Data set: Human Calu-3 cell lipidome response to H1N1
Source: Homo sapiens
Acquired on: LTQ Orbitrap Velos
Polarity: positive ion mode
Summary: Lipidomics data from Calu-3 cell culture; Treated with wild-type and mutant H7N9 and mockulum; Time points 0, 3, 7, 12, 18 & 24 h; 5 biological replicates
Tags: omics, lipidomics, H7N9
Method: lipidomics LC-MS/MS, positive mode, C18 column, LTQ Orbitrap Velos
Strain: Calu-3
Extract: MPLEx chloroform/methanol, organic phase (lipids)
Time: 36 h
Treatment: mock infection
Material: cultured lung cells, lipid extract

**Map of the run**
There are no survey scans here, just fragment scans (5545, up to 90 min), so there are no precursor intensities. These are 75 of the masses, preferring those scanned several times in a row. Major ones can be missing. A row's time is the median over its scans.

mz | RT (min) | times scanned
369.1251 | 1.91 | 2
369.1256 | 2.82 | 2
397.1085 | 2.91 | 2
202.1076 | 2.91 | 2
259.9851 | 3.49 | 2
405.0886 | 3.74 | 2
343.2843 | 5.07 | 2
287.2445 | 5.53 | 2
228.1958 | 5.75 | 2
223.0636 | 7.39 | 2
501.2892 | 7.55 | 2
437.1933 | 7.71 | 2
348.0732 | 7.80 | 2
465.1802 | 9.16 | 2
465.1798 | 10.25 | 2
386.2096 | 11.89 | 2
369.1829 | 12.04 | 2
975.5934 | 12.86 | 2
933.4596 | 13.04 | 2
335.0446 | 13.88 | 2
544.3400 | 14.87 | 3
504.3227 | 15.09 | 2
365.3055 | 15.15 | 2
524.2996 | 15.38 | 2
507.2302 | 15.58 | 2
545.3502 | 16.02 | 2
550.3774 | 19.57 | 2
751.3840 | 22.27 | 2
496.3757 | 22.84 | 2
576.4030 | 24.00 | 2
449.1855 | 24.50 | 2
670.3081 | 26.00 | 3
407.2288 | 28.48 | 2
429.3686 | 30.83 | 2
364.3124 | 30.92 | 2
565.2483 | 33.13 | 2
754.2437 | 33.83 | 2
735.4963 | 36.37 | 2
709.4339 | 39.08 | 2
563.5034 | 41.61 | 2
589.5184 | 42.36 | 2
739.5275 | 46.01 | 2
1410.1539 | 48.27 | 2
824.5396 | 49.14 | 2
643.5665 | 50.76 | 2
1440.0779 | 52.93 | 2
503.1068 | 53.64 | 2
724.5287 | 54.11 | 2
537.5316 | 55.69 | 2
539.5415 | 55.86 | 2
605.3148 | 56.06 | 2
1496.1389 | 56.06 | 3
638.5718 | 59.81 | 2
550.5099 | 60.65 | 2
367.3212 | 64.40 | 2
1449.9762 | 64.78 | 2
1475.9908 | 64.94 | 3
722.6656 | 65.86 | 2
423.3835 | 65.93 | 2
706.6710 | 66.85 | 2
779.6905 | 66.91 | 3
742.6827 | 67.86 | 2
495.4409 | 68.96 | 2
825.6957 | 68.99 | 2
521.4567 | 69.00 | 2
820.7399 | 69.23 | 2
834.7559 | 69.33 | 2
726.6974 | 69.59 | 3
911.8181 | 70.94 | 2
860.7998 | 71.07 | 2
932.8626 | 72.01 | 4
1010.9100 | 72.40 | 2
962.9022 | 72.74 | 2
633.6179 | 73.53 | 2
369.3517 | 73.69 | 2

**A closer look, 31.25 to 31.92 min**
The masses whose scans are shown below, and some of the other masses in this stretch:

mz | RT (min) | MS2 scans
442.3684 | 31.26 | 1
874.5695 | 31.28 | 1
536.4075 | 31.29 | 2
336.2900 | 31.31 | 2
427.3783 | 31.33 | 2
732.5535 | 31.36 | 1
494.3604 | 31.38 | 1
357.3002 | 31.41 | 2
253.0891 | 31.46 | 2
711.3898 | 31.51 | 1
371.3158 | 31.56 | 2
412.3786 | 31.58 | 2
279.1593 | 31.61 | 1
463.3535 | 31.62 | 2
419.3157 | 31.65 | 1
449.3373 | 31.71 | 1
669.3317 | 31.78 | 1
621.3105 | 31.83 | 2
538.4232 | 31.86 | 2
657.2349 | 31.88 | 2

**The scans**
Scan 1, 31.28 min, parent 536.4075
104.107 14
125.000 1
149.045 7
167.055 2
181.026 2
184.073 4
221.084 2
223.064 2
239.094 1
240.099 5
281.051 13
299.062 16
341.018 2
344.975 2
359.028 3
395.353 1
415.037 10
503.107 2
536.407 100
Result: Small ions: 149.045 C5H9O5+, 104.107 C5H14NO+. Commonly read as 104.107 (choline), though other structures fit.

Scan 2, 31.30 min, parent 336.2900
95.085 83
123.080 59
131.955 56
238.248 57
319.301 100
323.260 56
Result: The ion is C21H38NO2+.

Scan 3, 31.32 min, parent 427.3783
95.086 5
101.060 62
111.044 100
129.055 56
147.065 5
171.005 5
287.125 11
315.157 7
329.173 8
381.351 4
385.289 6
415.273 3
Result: Likely formula C26H50O4 ([M+H]+, ion C26H51O4+). Confidence 0.98.
Candidates for C26H50O4 [M+H]+, with the chance of each: bis(8-methylnonyl) hexanedioate, CC(C)CCCCCCCOC(=O)CCCCC(=O)OCCCCCCCC(C)C (0.21); didecyl hexanedioate, CCCCCCCCCCOC(=O)CCCCC(=O)OCCCCCCCCCC (0.08); bis(5-methyl-2-propan-2-ylhexyl) hexanedioate, CC(C)CCC(COC(=O)CCCCC(=O)OCC(CCC(C)C)C(C)C)C(C)C (0.03); not listed (0.68)
Peaks: 95.086 = C7H11+; 101.060 = C5H9O2+; 111.044 = C6H7O2+; 129.055 = C6H9O3+; 147.065 = C6H11O4+

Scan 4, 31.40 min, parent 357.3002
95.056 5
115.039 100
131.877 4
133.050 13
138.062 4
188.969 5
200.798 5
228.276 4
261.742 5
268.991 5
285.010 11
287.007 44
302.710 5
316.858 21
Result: Tentative composition C21H41O4+. A better scan would help confirm this. Confidence 0.84.
Peaks: 115.039 = C5H7O3+; 133.050 = C5H9O4+

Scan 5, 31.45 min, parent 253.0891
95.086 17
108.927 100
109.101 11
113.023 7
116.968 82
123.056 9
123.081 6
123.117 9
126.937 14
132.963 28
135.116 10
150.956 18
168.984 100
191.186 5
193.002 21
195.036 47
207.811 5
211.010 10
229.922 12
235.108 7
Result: Small ions: 135.116 C10H15+, 123.117 C9H15+, 123.081 C8H11O+, 113.023 C5H5O3+, 109.101 C8H13+, 95.086 C7H11+.

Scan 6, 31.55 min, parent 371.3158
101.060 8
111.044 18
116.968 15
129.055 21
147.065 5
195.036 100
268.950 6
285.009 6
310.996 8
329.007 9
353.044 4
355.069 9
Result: The ion is C22H43O4+. Much of the strong signal is not assigned to this ion.

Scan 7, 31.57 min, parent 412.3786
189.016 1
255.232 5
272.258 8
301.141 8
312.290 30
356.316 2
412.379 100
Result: Likely formula C25H49NO3 ([M+H]+, ion C25H50NO3+). Confidence 0.84.
Candidates for C25H49NO3 [M+H]+, with the chance of each: CCCCCCCCCCCCCC(=O)OCCN1C(C)(C)CC(O)CC1(C)C (in silico) (0.19); not listed (0.81)
Peaks: 255.232 = C16H31O2+; 272.258 = C16H34NO2+; 312.290 = C19H38NO2+; 356.316 = C21H42NO3+ loss of C4H8; 412.379 = C25H50NO3+ (precursor)

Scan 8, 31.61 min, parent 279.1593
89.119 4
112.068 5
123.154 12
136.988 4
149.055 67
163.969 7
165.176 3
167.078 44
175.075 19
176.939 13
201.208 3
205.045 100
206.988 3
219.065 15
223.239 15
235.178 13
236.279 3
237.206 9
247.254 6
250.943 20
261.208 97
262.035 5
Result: Tentative composition C16H23O4+. Much of the strong signal is not assigned to this ion.

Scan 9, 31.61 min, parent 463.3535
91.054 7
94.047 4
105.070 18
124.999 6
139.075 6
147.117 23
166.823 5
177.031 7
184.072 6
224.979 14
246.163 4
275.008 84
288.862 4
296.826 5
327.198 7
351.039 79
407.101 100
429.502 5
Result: Tentative composition C27H47N2O4+. A better scan would help confirm this. Much of the strong signal is not assigned to this ion.

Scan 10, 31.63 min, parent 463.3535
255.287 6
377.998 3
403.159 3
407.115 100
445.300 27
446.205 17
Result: Tentative composition C27H47N2O4+. A better scan would help confirm this. Much of the strong signal is not assigned to this ion.

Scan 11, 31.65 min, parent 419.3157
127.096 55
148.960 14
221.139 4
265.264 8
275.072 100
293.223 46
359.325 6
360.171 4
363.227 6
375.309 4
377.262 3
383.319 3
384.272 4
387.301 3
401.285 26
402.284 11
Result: The ion is C26H43O4+. A better scan would help confirm this. Much of the strong signal is not assigned to this ion.

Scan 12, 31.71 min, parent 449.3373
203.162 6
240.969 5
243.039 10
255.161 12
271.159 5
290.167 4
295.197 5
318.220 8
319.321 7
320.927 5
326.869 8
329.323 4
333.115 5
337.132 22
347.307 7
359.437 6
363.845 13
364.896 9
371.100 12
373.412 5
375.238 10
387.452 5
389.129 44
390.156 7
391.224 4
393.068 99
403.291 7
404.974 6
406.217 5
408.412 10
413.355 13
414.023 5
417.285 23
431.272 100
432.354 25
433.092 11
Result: Tentative composition C26H45N2O4+. A better scan would help confirm this.

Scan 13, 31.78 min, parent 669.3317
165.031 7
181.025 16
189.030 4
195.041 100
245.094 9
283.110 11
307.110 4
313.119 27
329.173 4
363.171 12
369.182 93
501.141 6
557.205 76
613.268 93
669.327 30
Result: Candidate ion formulas, none certain: C41H46N2NaO5+, score 0.15. Mass differences fit C4H8 to 613.268.

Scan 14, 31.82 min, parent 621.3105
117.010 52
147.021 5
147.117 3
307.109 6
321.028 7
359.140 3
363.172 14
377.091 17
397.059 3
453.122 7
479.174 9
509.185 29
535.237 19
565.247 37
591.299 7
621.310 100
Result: Candidate ion formulas, none certain: C33H51O7P2+, score 0.28. Mass differences fit CH2O to 591.299, C4H8 to 565.247. Small ions: 147.117 C11H15+.

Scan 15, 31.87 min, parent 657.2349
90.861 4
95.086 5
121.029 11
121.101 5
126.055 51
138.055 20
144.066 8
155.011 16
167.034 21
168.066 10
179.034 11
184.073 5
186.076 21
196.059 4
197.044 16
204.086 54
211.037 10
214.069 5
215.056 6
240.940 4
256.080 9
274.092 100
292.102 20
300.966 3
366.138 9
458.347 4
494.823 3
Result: C25H42N2O19, seen as [M+H-H2O]+. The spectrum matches 3'-SLN, CC(=O)NC1C(O)OC(CO)C(OC2OC(CO)C(O)C(OC3(C(=O)O)CC(O)C(NC(C)=O)C(C(O)C(O)CO)O3)C2O)C1O (MSI level 2). Regioisomers cannot be ruled out by MS2.
Peaks: 121.029 = C7H5O2+; 126.055 = C6H8NO2+; 138.055 = C7H8NO2+; 144.066 = C6H10NO3+; 167.034 = C8H7O4+; 168.066 = C8H10NO3+; 179.034 = C9H7O4+; 186.076 = C8H12NO4+; 197.044 = C9H9O5+; 204.086 = C8H14NO5+; 215.056 = C9H11O6+; 274.092 = C11H16NO7+; 292.102 = C11H18NO8+; 366.138 = C14H24NO10+

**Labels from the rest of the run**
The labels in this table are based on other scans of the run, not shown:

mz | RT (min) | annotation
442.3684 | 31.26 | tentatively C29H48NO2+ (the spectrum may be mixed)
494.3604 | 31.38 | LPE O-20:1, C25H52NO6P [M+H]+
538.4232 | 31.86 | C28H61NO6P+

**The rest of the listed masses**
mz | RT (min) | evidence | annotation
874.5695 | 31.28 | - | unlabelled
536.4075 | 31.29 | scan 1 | unlabelled
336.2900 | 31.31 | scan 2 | probably C21H38NO2+
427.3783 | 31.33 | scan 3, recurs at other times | probably C26H50O4 [M+H]+ (perhaps background, or a peak's tail)
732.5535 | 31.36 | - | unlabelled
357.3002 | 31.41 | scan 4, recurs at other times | tentatively C21H41O4+ (perhaps background, or a peak's tail)
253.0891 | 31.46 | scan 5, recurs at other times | unlabelled (perhaps background, or a peak's tail)
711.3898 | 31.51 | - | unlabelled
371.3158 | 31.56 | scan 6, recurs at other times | probably C22H43O4+ (the spectrum may be mixed) (perhaps background, or a peak's tail)
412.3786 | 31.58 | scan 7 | probably C25H49NO3 [M+H]+
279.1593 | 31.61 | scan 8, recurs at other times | tentatively C16H23O4+ (the spectrum may be mixed) (perhaps background, or a peak's tail)
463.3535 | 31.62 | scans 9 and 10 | tentatively C27H47N2O4+ (the spectrum may be mixed)
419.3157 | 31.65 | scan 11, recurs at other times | probably C26H43O4+ (the spectrum may be mixed) (perhaps background, or a peak's tail)
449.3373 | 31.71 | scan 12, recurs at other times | tentatively C26H45N2O4+ (perhaps background, or a peak's tail)
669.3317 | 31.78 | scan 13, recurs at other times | unlabelled (perhaps background, or a peak's tail)
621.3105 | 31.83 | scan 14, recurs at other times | unlabelled (perhaps background, or a peak's tail)
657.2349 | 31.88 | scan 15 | putatively 3'-SLN or an isomer, C25H42N2O19 [M+H-H2O]+